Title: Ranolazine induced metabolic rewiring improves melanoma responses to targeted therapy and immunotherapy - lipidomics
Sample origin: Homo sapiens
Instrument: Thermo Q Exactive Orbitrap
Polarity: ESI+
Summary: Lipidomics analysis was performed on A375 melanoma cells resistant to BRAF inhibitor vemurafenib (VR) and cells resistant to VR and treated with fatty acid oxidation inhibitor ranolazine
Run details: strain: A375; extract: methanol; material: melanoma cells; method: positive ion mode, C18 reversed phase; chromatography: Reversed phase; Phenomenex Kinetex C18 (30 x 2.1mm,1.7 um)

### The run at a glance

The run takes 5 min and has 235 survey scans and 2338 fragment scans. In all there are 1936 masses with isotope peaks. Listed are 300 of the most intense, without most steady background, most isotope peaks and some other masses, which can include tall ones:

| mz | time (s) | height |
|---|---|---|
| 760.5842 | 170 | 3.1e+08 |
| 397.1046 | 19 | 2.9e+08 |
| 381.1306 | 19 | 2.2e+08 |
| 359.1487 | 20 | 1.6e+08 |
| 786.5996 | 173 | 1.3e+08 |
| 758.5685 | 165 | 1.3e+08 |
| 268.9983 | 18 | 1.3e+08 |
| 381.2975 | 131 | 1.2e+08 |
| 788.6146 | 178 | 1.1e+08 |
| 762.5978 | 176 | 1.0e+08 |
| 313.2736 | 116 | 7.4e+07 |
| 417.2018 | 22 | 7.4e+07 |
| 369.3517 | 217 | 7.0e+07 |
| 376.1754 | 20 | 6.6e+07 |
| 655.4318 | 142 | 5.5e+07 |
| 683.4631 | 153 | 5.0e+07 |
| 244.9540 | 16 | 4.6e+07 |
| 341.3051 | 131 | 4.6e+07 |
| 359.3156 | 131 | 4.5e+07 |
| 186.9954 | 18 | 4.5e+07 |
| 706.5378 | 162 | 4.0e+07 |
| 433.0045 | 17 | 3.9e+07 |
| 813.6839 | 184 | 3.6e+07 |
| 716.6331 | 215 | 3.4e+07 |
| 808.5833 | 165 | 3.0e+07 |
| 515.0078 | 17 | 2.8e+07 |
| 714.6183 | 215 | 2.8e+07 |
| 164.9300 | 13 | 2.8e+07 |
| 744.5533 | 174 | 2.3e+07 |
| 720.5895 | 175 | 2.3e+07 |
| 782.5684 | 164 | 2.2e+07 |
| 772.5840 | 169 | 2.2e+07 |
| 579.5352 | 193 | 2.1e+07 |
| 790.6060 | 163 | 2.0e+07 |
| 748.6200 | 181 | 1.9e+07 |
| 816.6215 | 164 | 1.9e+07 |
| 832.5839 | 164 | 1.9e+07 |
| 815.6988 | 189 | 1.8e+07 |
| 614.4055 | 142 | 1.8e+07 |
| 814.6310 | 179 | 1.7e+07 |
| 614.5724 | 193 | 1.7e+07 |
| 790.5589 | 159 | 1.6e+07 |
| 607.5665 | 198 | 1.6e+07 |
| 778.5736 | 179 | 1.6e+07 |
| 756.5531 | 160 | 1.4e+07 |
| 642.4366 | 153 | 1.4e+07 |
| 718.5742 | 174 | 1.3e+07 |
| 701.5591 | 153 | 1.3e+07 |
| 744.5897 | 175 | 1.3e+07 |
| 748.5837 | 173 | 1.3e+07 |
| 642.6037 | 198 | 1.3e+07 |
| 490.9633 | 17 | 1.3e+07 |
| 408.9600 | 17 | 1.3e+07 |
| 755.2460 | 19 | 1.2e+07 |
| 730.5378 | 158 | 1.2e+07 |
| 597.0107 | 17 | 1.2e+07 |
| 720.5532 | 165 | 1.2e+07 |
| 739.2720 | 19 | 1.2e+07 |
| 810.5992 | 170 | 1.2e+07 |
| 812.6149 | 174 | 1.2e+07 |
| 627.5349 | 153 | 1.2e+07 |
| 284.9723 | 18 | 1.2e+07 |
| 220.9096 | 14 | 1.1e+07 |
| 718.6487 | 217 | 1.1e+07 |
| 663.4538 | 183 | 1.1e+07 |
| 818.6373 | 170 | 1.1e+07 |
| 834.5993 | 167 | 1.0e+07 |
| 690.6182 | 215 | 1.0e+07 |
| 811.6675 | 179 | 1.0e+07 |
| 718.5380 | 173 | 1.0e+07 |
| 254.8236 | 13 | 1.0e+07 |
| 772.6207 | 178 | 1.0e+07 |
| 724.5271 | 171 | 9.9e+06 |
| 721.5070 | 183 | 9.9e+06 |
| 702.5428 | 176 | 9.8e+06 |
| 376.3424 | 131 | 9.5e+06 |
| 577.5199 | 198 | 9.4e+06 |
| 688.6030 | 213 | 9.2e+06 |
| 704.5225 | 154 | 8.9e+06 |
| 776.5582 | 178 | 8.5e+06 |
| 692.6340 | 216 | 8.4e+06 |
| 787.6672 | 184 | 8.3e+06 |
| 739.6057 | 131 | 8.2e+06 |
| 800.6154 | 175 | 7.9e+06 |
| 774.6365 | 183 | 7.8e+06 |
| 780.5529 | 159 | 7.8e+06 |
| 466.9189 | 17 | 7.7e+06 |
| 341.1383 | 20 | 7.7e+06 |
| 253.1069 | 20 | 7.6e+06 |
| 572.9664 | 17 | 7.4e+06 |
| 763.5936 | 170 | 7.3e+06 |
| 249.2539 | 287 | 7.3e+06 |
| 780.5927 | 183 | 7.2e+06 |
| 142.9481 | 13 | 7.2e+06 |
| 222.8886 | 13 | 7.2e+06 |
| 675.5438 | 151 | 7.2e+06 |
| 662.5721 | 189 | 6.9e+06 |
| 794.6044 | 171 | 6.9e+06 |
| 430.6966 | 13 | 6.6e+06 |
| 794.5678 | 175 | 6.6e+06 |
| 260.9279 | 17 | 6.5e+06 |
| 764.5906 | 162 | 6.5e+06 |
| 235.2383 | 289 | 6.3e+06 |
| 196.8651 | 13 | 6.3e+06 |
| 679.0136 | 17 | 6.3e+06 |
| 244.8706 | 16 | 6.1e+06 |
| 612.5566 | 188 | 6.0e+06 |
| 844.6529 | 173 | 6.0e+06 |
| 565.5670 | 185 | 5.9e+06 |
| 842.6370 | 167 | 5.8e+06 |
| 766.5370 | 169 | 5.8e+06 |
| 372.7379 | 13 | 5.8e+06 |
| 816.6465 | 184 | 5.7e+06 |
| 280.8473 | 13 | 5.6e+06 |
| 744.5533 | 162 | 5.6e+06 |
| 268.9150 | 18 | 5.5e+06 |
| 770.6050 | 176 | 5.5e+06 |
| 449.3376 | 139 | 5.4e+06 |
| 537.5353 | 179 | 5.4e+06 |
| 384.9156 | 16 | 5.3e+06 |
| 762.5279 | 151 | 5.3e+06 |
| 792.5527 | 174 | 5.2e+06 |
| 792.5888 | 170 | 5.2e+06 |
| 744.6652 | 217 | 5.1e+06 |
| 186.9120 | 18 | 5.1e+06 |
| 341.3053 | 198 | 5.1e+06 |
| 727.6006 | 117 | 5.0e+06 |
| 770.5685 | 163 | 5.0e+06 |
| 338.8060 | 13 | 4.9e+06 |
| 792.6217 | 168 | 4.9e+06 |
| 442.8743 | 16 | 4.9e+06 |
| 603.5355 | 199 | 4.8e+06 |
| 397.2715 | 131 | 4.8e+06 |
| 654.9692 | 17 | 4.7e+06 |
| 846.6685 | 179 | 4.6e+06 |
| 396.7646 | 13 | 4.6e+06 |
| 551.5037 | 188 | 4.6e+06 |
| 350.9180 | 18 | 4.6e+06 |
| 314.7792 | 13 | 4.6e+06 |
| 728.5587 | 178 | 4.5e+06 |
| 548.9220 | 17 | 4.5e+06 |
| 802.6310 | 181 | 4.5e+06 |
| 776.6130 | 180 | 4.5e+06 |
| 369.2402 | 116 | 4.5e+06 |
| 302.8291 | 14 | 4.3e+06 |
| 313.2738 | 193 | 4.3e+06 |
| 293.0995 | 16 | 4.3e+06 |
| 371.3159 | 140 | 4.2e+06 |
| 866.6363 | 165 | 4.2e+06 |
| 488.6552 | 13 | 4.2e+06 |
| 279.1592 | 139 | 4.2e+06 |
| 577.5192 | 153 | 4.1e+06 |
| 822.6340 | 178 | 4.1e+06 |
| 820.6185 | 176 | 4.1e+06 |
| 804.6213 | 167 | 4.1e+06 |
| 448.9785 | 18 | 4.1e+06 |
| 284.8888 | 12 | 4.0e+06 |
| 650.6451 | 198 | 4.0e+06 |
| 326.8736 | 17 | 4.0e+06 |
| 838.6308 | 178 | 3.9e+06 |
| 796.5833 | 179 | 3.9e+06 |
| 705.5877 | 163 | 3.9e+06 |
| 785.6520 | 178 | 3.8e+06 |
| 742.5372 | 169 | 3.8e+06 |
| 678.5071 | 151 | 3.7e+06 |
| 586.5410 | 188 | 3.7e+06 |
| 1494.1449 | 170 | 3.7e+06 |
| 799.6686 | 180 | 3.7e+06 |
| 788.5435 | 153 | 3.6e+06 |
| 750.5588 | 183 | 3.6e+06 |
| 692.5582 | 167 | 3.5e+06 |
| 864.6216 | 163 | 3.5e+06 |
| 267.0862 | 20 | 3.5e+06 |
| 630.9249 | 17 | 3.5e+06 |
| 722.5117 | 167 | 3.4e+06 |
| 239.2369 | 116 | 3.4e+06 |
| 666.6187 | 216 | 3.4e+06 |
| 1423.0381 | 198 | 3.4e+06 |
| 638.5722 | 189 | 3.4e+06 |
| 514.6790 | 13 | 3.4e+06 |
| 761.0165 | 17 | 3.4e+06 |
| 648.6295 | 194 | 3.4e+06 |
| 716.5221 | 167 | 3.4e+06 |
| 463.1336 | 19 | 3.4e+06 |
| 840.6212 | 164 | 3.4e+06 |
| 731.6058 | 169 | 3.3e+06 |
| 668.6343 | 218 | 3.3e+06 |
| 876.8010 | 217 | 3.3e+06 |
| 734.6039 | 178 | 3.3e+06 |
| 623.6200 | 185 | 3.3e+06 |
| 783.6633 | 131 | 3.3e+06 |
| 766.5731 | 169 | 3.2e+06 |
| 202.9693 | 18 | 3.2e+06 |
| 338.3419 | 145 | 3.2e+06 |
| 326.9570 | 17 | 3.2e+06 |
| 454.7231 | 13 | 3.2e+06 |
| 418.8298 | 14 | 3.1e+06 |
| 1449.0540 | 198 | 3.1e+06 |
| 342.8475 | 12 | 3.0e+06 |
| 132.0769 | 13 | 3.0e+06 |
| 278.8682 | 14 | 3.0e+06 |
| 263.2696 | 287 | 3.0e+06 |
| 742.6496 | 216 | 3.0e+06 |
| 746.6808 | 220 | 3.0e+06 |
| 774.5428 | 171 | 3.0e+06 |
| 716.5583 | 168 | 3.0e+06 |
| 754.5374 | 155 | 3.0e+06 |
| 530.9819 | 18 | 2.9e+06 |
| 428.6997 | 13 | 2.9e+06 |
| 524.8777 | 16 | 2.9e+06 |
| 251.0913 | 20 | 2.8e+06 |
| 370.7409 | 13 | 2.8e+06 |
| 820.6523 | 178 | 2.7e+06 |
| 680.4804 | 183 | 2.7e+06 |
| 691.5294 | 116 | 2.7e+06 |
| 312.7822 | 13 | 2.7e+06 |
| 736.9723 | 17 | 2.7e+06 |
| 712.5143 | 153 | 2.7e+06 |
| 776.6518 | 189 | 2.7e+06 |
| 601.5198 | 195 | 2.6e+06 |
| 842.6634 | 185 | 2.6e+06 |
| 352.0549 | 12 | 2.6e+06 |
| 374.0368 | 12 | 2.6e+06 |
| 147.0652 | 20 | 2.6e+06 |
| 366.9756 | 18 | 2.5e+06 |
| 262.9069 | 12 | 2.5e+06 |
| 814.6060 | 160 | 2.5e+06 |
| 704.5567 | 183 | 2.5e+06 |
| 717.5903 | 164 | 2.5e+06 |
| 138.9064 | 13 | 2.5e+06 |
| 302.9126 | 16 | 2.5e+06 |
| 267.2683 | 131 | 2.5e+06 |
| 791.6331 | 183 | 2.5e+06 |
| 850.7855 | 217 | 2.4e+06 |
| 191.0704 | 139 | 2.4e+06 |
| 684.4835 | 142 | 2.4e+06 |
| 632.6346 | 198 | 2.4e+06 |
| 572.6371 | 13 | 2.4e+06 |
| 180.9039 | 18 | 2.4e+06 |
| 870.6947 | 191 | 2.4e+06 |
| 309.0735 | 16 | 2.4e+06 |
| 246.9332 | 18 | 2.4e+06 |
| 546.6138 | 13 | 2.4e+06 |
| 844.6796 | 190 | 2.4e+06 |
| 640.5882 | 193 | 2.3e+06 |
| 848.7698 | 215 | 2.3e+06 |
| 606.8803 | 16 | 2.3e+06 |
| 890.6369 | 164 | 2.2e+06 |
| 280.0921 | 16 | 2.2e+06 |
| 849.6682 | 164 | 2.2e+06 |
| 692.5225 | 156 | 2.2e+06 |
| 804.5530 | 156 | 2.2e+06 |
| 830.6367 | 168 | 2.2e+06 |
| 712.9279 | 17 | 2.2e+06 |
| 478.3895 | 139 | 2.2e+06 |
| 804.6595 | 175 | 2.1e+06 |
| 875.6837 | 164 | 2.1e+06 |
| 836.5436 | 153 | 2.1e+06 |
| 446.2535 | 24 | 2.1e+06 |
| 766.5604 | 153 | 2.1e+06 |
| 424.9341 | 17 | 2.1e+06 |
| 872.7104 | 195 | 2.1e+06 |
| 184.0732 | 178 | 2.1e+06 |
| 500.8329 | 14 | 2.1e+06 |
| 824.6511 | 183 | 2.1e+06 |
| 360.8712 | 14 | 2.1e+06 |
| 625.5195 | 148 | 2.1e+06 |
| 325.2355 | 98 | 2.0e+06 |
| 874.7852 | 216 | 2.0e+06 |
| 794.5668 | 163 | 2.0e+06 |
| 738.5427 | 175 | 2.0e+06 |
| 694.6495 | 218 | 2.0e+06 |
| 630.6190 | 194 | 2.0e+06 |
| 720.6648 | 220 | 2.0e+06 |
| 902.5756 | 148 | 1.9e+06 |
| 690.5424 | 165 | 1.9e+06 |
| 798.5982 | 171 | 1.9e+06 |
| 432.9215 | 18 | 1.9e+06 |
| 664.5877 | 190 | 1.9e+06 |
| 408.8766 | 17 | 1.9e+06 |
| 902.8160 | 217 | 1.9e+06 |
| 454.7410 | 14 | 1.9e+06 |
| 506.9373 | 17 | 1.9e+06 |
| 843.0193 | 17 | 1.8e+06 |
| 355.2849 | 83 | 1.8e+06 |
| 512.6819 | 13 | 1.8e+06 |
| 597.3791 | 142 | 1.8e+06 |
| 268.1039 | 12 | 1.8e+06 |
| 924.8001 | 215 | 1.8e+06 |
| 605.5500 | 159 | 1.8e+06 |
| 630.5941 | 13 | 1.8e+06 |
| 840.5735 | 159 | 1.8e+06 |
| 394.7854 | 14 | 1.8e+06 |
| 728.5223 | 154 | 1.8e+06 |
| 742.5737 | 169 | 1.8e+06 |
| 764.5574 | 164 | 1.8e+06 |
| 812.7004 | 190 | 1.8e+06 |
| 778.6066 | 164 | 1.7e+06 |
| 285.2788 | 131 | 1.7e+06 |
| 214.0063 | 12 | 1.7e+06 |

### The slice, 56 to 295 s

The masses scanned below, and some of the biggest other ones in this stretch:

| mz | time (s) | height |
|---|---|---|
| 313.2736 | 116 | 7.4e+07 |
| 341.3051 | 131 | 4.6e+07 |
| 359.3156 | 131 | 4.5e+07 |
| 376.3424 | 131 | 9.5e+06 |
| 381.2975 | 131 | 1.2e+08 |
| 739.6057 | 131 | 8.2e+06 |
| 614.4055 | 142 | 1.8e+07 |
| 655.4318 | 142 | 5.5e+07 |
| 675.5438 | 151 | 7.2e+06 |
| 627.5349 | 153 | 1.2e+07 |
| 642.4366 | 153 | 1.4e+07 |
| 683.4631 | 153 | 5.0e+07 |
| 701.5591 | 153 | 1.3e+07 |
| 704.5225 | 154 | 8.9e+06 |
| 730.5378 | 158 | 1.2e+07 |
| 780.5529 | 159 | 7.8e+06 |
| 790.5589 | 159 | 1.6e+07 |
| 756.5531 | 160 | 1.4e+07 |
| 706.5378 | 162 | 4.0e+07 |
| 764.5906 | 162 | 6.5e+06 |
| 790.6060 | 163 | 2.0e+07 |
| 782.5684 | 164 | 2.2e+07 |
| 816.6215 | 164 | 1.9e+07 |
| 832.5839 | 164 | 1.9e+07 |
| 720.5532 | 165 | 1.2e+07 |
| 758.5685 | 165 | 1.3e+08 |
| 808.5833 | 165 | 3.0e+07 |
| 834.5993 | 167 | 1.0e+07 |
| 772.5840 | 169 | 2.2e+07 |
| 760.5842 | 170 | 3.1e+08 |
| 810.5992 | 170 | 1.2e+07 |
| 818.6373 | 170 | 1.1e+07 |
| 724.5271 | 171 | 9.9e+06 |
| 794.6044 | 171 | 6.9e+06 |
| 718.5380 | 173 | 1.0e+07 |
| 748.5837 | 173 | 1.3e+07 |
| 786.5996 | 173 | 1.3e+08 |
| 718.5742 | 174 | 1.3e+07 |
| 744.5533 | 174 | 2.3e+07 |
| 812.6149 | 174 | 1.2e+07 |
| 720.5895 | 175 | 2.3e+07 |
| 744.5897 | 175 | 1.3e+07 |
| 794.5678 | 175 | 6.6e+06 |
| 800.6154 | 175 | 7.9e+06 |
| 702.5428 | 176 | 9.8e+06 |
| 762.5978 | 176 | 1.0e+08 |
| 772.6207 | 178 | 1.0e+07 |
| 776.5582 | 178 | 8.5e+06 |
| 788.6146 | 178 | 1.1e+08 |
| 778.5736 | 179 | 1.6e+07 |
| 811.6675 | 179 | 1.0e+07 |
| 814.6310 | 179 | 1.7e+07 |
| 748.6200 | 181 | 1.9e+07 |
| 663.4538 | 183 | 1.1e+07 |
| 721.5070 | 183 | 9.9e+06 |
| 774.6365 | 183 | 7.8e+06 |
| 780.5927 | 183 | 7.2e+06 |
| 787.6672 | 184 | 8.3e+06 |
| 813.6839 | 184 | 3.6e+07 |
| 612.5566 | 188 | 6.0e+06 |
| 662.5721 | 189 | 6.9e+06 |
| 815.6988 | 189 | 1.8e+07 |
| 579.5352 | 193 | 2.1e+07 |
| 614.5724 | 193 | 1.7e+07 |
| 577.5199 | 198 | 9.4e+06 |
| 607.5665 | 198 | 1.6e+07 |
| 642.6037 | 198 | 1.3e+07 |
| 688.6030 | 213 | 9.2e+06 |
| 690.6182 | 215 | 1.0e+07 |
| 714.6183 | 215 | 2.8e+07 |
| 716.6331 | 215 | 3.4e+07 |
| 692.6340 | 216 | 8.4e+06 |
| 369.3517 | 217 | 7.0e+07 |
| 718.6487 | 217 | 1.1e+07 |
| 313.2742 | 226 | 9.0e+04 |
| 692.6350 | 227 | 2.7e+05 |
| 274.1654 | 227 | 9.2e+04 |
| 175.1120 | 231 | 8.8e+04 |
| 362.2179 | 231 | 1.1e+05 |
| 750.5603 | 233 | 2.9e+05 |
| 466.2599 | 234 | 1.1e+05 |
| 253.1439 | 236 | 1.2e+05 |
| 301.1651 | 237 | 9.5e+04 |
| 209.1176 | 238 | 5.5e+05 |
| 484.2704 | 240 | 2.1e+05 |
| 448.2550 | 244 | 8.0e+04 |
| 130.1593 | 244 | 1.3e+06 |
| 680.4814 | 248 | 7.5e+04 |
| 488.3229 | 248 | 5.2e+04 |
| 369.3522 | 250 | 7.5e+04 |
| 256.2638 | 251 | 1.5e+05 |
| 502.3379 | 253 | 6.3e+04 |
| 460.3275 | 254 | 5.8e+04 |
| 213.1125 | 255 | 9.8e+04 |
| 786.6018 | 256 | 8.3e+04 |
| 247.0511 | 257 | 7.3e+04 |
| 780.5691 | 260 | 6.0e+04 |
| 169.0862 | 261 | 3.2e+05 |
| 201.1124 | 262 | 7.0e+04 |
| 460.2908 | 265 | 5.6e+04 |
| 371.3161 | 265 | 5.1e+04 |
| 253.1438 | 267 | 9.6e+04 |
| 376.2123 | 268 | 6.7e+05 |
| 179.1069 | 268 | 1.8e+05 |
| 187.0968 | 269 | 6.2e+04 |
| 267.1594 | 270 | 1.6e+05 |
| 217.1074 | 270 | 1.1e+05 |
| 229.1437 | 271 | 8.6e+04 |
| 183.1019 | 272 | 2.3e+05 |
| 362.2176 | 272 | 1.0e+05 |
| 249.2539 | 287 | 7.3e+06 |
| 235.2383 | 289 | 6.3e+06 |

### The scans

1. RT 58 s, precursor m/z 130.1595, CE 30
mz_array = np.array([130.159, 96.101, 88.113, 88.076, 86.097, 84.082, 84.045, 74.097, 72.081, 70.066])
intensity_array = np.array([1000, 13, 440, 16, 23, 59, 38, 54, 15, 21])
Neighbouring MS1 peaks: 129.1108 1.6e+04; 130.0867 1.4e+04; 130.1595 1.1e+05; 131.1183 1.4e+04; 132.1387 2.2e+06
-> Ion formula C8H20N+; adduct and structure open. Estimated probability 1.00. Likely class: Organonitrogen compounds.
Assigned peaks:
m/z 130.159 C8H20N+ (precursor)
m/z 88.113 C5H14N+ (loss of C3H6)
m/z 86.097 C5H12N+ (loss of C3H8)
m/z 74.097 C4H12N+ (loss of C4H8)

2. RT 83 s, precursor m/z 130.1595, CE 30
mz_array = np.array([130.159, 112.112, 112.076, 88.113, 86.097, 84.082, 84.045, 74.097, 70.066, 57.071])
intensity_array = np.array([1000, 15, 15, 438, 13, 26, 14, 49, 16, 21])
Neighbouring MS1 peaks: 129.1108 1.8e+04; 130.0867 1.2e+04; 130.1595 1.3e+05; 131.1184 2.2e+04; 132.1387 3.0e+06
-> Ion formula C8H20N+; adduct and structure open. Estimated probability 1.00. Likely class: Organonitrogen compounds.
Assigned peaks:
m/z 130.159 C8H20N+ (precursor)
m/z 88.113 C5H14N+ (loss of C3H6)
m/z 74.097 C4H12N+ (loss of C4H8)
m/z 57.071 C4H9+ (loss of C4H11N)

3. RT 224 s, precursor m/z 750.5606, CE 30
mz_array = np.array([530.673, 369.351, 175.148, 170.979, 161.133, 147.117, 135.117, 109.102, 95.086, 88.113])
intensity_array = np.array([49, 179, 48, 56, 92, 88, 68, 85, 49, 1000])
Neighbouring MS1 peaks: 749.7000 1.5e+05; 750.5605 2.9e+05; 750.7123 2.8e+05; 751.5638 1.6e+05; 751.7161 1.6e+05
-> Small ions: 161.133 C12H17+, 147.117 C11H15+, 135.117 C10H15+, 109.102 C8H13+, 88.113 C5H14N+. The spectrum may be mixed.

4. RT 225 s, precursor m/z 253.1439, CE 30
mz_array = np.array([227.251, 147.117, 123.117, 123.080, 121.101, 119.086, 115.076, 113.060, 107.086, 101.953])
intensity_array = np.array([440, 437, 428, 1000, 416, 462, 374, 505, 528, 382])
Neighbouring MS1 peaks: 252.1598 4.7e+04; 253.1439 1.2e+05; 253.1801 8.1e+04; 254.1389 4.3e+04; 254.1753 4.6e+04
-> Ion formula probably C14H21O4+. Estimated probability 0.75. The spectrum may be mixed.
Assigned peaks:
m/z 147.117 C11H15+
m/z 123.117 C9H15+
m/z 123.080 C8H11O+
m/z 121.101 C9H13+
m/z 119.086 C9H11+
m/z 115.076 C6H11O2+
m/z 113.060 C6H9O2+
m/z 107.086 C8H11+
Ranked candidates for C14H20O4 [M+H]+:
Talaperoxide d, CC1(C)CCC(=O)C2(C)OOC3CC12CCC3=O: 19%
CC(=O)OC1CCC2(C)C(C)CC3C(=O)OC32C1: 11%
7,8a-diacetyl-4a-methyl-3,4,5,6,7,8-hexahydrochromen-2-one, CC(=O)C1CCC2(C)CCC(=O)OC2(C(C)=O)C1: 6%
other: 64%

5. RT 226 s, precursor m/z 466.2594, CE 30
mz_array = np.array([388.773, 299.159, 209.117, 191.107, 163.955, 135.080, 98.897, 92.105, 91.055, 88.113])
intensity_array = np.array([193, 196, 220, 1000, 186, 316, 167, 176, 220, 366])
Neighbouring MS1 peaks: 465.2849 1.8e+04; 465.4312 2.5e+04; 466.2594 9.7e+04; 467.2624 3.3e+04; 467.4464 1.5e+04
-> Ion formula probably C28H36NO5+. This ion alone may not settle the call. Estimated probability 0.68.
Assigned peaks:
m/z 191.107 C12H15O2+
m/z 135.080 C9H11O+
m/z 91.055 C7H7+
m/z 88.113 C5H14N+

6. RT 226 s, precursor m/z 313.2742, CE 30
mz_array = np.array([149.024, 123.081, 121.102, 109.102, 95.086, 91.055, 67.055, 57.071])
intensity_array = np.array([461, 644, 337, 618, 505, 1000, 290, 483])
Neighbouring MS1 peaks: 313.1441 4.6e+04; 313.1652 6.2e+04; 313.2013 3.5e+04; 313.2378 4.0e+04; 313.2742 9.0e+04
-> Probably FA 18:1;O methyl ester, C19H36O3, as [M+H]+. Estimated probability 0.84. The spectrum may be mixed.
Assigned peaks:
m/z 123.081 C8H11O+
m/z 121.102 C9H13+
m/z 109.102 C8H13+
m/z 95.086 C7H11+
m/z 91.055 C7H7+
m/z 67.055 C5H7+
m/z 57.071 C4H9+

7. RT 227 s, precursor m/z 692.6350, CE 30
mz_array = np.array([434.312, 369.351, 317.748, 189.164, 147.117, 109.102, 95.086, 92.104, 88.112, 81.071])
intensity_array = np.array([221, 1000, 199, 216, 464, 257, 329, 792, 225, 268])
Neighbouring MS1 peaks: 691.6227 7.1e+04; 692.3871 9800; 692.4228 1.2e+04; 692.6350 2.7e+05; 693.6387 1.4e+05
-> Ion formula C47H82NO2+; adduct and structure open.

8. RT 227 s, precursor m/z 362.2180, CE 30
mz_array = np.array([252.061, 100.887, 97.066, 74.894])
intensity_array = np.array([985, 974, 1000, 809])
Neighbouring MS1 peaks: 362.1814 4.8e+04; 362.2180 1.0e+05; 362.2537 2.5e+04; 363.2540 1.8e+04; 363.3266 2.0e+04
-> Ion formula probably C17H32NO7+. This scan alone may not settle the call. Much of the strong signal is not assigned to this ion.

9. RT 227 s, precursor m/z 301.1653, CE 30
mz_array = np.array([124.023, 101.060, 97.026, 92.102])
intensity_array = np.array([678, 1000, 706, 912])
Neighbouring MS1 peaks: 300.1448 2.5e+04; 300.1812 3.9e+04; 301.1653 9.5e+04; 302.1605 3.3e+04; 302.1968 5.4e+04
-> Ion formula probably C15H25O6+. This ion alone may not settle the call. Much of the strong signal is not assigned to this ion.

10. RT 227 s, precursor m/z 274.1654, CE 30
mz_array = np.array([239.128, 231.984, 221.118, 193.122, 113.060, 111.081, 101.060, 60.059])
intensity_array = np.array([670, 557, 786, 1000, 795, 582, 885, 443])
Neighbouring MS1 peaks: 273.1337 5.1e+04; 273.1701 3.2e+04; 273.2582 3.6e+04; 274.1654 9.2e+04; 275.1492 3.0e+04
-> C13H24NO5+; most likely C13H20O5 as [M+NH4]+. No structure assigned. Estimated probability 0.93.
Assigned peaks:
m/z 239.128 C13H19O4+ (loss of H2O + NH3)
m/z 221.118 C13H17O3+ (loss of 2 H2O + NH3)
m/z 113.060 C6H9O2+
m/z 111.081 C7H11O+
m/z 101.060 C5H9O2+
Ranked candidates for C13H20O5 [M+NH4]+:
CC1CC(C)(C2OC(=O)C(C)C(O)C2C)OC1=O: 13%
other: 87%

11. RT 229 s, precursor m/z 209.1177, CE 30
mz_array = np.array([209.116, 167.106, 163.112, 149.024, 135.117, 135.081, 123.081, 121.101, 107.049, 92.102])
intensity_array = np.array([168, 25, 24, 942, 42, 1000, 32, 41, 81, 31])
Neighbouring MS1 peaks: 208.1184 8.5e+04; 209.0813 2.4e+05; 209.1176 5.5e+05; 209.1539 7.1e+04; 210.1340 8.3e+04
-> Ion formula C12H17O3+; adduct and structure open. May be an in-source fragment. Estimated probability 0.99.
Assigned peaks:
m/z 209.116 C12H17O3+ (precursor)
m/z 135.117 C10H15+ (loss of C2H2O3)
m/z 135.081 C9H11O+ (loss of C3H6O2)
m/z 121.101 C9H13+ (loss of C3H4O3)
m/z 107.049 C7H7O+

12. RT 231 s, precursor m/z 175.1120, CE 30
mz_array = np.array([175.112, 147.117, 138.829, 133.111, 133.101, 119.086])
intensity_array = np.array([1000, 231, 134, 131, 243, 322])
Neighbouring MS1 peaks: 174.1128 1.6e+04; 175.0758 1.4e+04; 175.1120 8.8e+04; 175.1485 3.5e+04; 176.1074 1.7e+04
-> Ion formula C12H15O+; adduct and structure open. Estimated probability 0.93.
Assigned peaks:
m/z 175.112 C12H15O+ (precursor)
m/z 147.117 C11H15+ (loss of CO)
m/z 133.101 C10H13+ (loss of C2H2O)
m/z 119.086 C9H11+ (loss of C3H4O)
Ranked candidates for C12H14O [M+H]+:
1,2-dimethylspiro[3.6]deca-5,7,9-trien-3-one, CC1C(=O)C2(C=CC=CC=C2)C1C: 12%
2-ethenyl-3-penta-2,3-dienylcyclopent-2-en-1-one, C=CC1=C(CC=C=CC)CCC1=O: 8%
11-methylbicyclo[4.4.1]undeca-3,7,9-trien-2-one, CC1C2C=CC=CC1C(=O)C=CC2: 7%
other: 73%

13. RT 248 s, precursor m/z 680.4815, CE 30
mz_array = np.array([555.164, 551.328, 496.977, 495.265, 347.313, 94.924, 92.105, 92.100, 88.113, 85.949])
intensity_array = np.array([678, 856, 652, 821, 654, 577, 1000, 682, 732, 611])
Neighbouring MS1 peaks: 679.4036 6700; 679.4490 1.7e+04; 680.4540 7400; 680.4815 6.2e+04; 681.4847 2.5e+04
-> Ion formula C42H67NO4P+; adduct and structure open. This ion alone may not settle the call. Much of the strong signal is not assigned to this ion.

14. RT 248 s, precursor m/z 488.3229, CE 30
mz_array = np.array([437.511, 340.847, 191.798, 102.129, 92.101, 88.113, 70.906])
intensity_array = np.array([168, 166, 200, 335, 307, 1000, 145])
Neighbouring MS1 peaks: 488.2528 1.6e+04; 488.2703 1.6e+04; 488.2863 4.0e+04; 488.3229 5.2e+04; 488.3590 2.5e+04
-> Small ions: 102.129 C6H16N+, 88.113 C5H14N+. The spectrum may be mixed.

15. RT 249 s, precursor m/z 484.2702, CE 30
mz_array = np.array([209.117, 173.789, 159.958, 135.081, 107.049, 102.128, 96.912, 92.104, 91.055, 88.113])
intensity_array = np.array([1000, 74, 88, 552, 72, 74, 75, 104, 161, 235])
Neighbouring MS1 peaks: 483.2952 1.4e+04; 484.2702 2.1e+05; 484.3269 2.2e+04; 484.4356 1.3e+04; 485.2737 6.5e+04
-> Ion formula C28H38NO6+; adduct and structure open. Estimated probability 0.99. Likely class: Benzene and substituted derivatives.
Assigned peaks:
m/z 209.117 C12H17O3+
m/z 135.081 C9H11O+
m/z 107.049 C7H7O+
m/z 91.055 C7H7+

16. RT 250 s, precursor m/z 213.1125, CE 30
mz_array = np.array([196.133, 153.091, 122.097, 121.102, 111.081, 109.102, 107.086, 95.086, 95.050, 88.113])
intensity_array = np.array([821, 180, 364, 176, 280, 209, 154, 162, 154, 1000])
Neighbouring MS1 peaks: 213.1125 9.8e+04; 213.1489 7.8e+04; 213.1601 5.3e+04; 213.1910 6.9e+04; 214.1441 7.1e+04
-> Ion formula probably C11H17O4+. This spectrum alone may not be enough to confirm it. Much of the strong signal is not assigned to this ion. The spectrum may be mixed.

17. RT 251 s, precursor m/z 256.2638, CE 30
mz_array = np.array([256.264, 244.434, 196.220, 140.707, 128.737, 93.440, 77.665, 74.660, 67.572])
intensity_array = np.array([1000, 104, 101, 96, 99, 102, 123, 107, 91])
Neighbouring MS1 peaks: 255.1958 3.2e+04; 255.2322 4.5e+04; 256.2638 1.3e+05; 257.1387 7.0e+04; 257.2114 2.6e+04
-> Ion formula C16H34NO+; adduct and structure open. This scan alone may not settle the call.

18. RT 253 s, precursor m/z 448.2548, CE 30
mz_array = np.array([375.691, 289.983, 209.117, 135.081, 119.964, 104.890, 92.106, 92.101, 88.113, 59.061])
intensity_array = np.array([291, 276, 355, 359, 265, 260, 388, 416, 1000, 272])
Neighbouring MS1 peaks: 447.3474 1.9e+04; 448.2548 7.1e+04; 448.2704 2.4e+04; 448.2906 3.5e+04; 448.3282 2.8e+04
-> Small ions: 88.113 C5H14N+, 59.061 C2H7N2+. The spectrum may be mixed.

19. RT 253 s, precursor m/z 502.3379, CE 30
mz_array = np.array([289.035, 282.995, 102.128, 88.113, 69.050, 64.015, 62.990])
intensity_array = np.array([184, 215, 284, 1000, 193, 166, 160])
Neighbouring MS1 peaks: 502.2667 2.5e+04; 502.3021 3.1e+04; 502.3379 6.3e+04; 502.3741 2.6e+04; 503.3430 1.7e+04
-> Tentative formulas, best first: C26H48NO8+, score 0.34. Small ions: 102.128 C6H16N+, 88.113 C5H14N+. The spectrum may be mixed.

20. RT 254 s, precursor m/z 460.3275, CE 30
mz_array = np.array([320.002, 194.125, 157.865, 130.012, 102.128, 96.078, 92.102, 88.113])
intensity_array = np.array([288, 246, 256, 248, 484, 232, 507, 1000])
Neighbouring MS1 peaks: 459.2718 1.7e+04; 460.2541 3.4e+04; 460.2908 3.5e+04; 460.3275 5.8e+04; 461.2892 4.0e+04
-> Small ions: 102.128 C6H16N+, 88.113 C5H14N+. The spectrum may be mixed.

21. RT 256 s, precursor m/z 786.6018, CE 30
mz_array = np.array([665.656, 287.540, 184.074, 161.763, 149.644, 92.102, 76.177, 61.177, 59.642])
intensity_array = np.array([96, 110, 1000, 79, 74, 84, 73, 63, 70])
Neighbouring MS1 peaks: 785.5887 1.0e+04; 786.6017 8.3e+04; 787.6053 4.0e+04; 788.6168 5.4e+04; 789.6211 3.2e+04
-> Ion formula C44H85NO8P+; adduct and structure open. Estimated probability 1.00. Likely class: Glycerophospholipids.
Assigned peaks:
m/z 184.074 C5H15NO4P+

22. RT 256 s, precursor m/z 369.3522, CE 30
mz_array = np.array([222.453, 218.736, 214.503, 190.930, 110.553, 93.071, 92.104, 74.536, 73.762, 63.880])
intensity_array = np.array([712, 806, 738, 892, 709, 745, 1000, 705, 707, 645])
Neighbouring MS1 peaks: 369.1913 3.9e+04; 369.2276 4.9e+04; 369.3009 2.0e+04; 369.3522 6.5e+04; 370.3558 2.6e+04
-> Ion formula probably C27H45+. This scan alone may not settle the call. Much of the strong signal is not assigned to this ion. The spectrum may be mixed.

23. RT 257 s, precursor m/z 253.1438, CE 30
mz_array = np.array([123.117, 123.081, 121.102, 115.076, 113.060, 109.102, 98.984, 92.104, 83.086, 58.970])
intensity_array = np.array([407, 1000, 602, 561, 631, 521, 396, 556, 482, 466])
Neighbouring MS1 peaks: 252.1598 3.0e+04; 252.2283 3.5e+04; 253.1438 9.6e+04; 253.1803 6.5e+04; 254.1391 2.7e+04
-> Ion formula probably C14H21O4+. This scan alone may not settle the call. Estimated probability 0.82. The spectrum may be mixed.
Assigned peaks:
m/z 123.117 C9H15+
m/z 123.081 C8H11O+
m/z 121.102 C9H13+
m/z 115.076 C6H11O2+
m/z 113.060 C6H9O2+
m/z 109.102 C8H13+
m/z 83.086 C6H11+

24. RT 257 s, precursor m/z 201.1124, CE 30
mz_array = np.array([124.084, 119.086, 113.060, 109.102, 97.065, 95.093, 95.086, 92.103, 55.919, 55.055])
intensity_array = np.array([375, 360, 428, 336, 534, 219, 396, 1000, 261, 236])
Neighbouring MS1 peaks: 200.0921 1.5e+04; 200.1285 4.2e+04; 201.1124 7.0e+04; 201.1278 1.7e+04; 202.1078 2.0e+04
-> Ion formula probably C10H17O4+. Estimated probability 0.72. The spectrum may be mixed.
Assigned peaks:
m/z 119.086 C9H11+
m/z 113.060 C6H9O2+ (loss of C4H8O2)
m/z 109.102 C8H13+ (loss of C2H4O4)
m/z 97.065 C6H9O+
m/z 95.086 C7H11+
m/z 55.055 C4H7+
Ranked candidates for C10H16O4 [M+H]+:
CC12CCC3(C)C(C)(OOC3(C)O1)O2: 8%
CC1C(=O)OC2C1CCC(C)(O)C2O: 7%
other: 85%

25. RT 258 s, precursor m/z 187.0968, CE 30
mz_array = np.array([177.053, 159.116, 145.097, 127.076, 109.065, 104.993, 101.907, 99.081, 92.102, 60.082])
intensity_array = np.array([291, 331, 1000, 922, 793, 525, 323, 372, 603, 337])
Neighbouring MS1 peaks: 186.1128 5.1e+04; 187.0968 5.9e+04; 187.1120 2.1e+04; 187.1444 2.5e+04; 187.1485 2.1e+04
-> Ion formula probably C9H15O4+. The spectrum may be mixed.

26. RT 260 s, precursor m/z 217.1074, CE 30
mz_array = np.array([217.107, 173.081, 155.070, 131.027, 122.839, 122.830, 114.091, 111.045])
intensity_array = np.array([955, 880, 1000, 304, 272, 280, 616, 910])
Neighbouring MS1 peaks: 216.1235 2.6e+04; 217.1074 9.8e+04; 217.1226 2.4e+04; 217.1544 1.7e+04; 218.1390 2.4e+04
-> Ion formula probably C10H17O5+. This spectrum alone may not be enough to confirm it. Estimated probability 0.80.
Assigned peaks:
m/z 217.107 C10H17O5+ (precursor)
m/z 173.081 C8H13O4+ (loss of C2H4O)
m/z 155.070 C8H11O3+ (loss of C2H6O2)
m/z 111.045 C6H7O2+
Ranked candidates:
bis(2-hydroxyethyl) hexanedioate, O=C(CCCCC(=O)OCCO)OCCO as [M+H-H2O]+: 10%
Lactone G (AA-DEG), O=C1CCCCC(=O)OCCOCCO1 as [M+H]+: 10%
6-[2-(2-hydroxyethoxy)ethoxy]-6-oxohexanoic acid, O=C(O)CCCCC(=O)OCCOCCO as [M+H-H2O]+: 7%
other: 73%

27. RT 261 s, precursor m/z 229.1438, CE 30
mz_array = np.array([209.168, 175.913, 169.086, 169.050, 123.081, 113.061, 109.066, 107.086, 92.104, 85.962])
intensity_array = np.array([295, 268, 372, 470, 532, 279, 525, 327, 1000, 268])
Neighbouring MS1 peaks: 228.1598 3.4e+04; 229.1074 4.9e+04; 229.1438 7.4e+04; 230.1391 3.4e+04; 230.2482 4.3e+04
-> Ion formula C12H21O4+; adduct and structure open. This scan alone may not settle the call. Much of the strong signal is not assigned to this ion. The spectrum may be mixed.

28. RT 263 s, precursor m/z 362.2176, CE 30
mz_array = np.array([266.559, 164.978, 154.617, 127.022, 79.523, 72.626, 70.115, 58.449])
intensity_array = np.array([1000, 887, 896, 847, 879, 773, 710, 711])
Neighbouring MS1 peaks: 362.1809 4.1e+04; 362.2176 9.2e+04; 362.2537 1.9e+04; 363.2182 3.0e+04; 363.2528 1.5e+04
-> Ion formula probably C17H32NO7+. This scan alone may not settle the call. Much of the strong signal is not assigned to this ion.

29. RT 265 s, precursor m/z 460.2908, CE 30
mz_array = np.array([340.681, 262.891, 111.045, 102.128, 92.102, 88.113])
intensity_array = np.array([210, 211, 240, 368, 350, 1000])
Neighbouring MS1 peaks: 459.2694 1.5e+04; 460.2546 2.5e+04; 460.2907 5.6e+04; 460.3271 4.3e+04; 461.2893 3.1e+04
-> Small ions: 111.045 C6H7O2+, 102.128 C6H16N+, 88.113 C5H14N+. The spectrum may be mixed.

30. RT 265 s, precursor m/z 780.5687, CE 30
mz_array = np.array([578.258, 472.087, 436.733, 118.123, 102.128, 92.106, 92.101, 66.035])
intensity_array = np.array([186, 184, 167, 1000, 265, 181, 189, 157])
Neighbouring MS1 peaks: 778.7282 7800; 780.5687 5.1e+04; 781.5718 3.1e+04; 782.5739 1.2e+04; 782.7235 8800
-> Small ions: 118.123 C6H16NO+, 102.128 C6H16N+.

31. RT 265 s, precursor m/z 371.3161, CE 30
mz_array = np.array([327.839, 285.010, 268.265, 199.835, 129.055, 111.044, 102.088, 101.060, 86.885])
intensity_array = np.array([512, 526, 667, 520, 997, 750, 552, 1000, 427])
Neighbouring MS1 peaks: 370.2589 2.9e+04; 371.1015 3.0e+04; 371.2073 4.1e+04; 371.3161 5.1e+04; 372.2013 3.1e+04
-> Ion formula C22H43O4+; adduct and structure open. The spectrum may be mixed.

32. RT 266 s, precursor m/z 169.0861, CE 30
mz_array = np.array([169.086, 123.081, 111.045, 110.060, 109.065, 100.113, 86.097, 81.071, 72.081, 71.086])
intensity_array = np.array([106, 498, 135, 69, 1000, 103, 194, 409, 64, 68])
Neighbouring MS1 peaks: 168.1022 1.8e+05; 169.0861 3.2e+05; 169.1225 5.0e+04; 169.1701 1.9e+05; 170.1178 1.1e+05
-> Neutral losses: CH2O2 to 123.081, C2H4O2 to 109.065. Small ions: 111.045 C6H7O2+, 110.060 C6H8NO+, 109.065 C7H9O+, 81.071 C6H9+, 71.086 C5H11+. The spectrum may be mixed.

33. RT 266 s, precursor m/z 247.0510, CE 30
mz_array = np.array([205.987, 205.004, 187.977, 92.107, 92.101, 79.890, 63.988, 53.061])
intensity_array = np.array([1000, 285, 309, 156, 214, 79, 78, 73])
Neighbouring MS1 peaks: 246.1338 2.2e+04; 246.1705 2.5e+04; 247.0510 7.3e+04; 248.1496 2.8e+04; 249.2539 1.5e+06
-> Reads as inorganic or metal-containing ion. Estimated probability 0.80. The spectrum may be mixed.

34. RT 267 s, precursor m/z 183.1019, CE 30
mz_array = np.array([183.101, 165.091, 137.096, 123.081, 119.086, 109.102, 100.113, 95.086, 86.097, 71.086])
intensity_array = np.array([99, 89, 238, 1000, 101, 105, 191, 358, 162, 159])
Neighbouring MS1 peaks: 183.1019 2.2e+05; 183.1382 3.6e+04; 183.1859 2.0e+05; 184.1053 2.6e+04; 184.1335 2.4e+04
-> Neutral losses: C2H4O2 to 123.081. Small ions: 119.086 C9H11+, 109.102 C8H13+, 95.086 C7H11+, 71.086 C5H11+. The spectrum may be mixed.

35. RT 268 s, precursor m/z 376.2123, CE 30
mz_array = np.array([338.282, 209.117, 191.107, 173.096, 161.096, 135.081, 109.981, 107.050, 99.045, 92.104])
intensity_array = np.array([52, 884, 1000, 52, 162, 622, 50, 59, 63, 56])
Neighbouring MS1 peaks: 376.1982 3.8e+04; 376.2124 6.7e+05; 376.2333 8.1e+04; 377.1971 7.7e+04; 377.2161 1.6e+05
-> Ion formula C21H30NO5+; adduct and structure open. This ion alone may not settle the call. Estimated probability 0.98.
Assigned peaks:
m/z 191.107 C12H15O2+
m/z 135.081 C9H11O+
m/z 107.050 C7H7O+
m/z 99.045 C5H7O2+

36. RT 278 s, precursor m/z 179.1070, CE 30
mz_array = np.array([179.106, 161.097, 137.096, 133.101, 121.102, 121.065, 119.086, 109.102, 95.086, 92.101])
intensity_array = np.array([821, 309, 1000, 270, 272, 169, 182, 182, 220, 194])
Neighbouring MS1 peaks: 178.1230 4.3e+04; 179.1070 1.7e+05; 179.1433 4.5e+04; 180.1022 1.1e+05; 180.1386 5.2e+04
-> Ion formula C11H15O2+; adduct and structure open. Estimated probability 1.00.
Assigned peaks:
m/z 179.106 C11H15O2+ (precursor)
m/z 161.097 C11H13O+ (loss of H2O)
m/z 137.096 C9H13O+ (loss of C2H2O)
m/z 133.101 C10H13+ (loss of CH2O2)
m/z 121.102 C9H13+ (loss of C2H2O2)
m/z 121.065 C8H9O+ (loss of C3H6O)
m/z 119.086 C9H11+ (loss of C2H4O2)
m/z 109.102 C8H13+ (loss of C3H2O2)
m/z 95.086 C7H11+ (loss of C4H4O2)

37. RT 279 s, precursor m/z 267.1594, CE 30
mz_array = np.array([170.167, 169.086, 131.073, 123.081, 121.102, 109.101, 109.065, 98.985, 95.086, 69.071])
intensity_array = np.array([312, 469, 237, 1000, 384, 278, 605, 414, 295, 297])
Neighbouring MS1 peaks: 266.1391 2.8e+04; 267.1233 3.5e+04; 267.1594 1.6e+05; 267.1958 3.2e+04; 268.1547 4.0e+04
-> Ion formula C15H23O4+; adduct and structure open. Estimated probability 1.00.
Assigned peaks:
m/z 169.086 C9H13O3+ (loss of C6H10O)
m/z 123.081 C8H11O+
m/z 121.102 C9H13+
m/z 109.101 C8H13+
m/z 109.065 C7H9O+
m/z 95.086 C7H11+
m/z 69.071 C5H9+

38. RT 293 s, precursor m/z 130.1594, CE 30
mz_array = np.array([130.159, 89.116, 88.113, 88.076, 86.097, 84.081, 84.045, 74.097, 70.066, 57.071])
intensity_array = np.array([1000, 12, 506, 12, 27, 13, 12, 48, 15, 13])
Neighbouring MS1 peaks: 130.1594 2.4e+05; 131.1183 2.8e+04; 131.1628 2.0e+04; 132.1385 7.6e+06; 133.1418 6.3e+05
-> Ion formula C8H20N+; adduct and structure open. Estimated probability 1.00.
Assigned peaks:
m/z 130.159 C8H20N+ (precursor)
m/z 88.113 C5H14N+ (loss of C3H6)
m/z 86.097 C5H12N+ (loss of C3H8)
m/z 74.097 C4H12N+ (loss of C4H8)

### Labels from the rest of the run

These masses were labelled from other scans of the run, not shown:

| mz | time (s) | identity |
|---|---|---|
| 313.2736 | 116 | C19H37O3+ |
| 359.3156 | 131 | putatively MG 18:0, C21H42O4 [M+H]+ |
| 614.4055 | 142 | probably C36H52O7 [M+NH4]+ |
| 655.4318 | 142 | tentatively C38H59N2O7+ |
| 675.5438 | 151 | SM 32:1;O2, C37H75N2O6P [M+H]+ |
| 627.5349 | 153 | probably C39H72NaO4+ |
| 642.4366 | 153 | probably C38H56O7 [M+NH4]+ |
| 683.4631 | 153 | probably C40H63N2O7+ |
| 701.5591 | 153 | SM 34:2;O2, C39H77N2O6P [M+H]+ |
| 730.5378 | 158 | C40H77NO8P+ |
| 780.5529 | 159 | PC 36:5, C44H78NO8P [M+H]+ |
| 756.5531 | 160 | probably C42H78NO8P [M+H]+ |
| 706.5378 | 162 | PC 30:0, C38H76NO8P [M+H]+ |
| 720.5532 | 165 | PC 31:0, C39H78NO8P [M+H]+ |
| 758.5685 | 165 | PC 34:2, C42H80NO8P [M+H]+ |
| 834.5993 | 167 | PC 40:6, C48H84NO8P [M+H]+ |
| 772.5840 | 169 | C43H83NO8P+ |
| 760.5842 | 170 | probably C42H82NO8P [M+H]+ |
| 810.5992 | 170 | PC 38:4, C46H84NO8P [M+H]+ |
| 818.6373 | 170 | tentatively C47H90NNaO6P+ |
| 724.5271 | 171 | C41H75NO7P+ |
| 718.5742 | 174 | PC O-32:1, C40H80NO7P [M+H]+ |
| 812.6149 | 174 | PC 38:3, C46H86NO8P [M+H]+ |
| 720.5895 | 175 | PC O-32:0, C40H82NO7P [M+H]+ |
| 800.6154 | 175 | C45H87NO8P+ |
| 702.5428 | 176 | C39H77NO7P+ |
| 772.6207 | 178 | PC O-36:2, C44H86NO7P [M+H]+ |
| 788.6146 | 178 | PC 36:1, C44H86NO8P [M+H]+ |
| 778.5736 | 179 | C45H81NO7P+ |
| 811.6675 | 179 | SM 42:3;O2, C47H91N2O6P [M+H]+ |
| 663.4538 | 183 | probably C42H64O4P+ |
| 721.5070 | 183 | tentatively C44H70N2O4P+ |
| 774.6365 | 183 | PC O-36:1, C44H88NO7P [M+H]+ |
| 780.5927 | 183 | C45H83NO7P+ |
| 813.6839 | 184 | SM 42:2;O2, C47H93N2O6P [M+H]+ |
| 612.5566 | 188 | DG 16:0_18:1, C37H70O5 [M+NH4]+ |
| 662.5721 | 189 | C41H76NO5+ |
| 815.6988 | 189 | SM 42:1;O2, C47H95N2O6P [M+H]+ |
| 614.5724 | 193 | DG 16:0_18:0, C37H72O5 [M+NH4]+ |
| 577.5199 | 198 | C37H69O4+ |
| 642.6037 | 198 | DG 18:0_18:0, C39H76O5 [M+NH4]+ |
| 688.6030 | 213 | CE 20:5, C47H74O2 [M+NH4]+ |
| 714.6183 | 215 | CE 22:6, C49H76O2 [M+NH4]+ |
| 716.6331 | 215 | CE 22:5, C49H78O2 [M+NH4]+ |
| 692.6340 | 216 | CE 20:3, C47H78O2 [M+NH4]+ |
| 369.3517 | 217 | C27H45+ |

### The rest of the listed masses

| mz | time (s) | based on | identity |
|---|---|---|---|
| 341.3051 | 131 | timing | probably [M+H-H2O]+ of the molecule that gives 359.3156 (putatively MG 18:0) |
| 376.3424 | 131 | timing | probably [M+NH4]+ of the molecule that gives 359.3156 (putatively MG 18:0) |
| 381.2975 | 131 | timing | probably [M+Na]+ of the molecule that gives 359.3156 (putatively MG 18:0) |
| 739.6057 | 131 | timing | probably [2M+Na]+ of the molecule that gives 359.3156 (putatively MG 18:0) |
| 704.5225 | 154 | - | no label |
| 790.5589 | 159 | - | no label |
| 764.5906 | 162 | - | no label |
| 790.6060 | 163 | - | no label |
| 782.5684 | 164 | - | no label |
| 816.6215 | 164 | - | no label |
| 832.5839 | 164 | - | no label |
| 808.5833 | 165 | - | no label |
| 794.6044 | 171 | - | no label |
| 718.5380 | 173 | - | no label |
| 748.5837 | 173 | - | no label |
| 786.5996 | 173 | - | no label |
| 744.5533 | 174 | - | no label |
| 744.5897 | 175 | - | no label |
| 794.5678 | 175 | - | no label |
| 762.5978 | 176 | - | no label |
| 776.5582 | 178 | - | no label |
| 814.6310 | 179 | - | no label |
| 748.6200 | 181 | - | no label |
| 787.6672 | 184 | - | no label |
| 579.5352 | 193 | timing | probably [M+H-H2O]+ of the molecule that gives 614.5724 (DG 16:0_18:0) |
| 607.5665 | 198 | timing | probably [M+H-H2O]+ of the molecule that gives 642.6037 (DG 18:0_18:0) |
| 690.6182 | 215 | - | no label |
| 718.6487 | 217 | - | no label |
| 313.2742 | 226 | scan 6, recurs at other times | likely FA 18:1;O methyl ester, C19H36O3 [M+H]+ (the spectrum may be mixed) (perhaps background, or a peak's tail) |
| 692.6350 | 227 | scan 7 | probably C47H82NO2+ |
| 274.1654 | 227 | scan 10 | probably C13H20O5 [M+NH4]+ |
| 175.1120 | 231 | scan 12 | C12H15O+ |
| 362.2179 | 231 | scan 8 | tentatively C17H32NO7+ (the spectrum may be mixed) |
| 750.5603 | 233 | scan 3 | no label |
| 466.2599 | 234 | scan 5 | tentatively C28H36NO5+ |
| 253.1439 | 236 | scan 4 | tentatively C14H21O4+ (the spectrum may be mixed) |
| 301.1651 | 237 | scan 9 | tentatively C15H25O6+ (the spectrum may be mixed) |
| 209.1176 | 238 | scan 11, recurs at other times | C12H17O3+ (perhaps background, or a peak's tail) |
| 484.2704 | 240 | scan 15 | C28H38NO6+ |
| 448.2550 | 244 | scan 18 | no label |
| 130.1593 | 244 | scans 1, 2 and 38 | C8H20N+ |
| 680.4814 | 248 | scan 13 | probably C42H67NO4P+ (the spectrum may be mixed) |
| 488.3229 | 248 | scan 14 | no label |
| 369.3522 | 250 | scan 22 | tentatively C27H45+ (the spectrum may be mixed) |
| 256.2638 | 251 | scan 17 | probably C16H34NO+ |
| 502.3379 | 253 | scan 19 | no label |
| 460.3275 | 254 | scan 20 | no label |
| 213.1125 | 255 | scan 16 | tentatively C11H17O4+ (the spectrum may be mixed) |
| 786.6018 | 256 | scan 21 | C44H85NO8P+ |
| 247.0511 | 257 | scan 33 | probably an inorganic or metal-containing ion |
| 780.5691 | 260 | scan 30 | no label |
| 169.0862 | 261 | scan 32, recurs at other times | no label (perhaps background, or a peak's tail) |
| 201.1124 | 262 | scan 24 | tentatively C10H17O4+ (the spectrum may be mixed) |
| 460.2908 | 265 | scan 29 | no label |
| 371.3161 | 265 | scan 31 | probably C22H43O4+ (the spectrum may be mixed) |
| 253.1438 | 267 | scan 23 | tentatively C14H21O4+ (the spectrum may be mixed) |
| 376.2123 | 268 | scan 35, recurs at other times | probably C21H30NO5+ (perhaps background, or a peak's tail) |
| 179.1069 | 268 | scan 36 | C11H15O2+ |
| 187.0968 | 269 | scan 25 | tentatively C9H15O4+ (the spectrum may be mixed) |
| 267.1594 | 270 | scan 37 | C15H23O4+ |
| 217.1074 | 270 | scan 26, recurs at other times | tentatively C10H17O5+ (perhaps background, or a peak's tail) |
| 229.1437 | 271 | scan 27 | probably C12H21O4+ (the spectrum may be mixed) |
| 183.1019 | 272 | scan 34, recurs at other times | no label (perhaps background, or a peak's tail) |
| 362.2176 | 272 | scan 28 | tentatively C17H32NO7+ (the spectrum may be mixed) |
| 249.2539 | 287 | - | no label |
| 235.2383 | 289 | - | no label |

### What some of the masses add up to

- At 131 s, 5 masses probably come from one molecule, putatively MG 18:0 (C21H42O4): 359.3156 [M+H]+, 381.2975 [M+Na]+, 376.3424 [M+NH4]+, 341.3051 [M+H-H2O]+ and 739.6057 [2M+Na]+.
- At 193 s, 2 masses probably come from one molecule, DG 16:0_18:0 (C37H72O5): 614.5724 [M+NH4]+ and 579.5352 [M+H-H2O]+.
- At 198 s, 2 masses probably come from one molecule, DG 18:0_18:0 (C39H76O5): 642.6037 [M+NH4]+ and 607.5665 [M+H-H2O]+.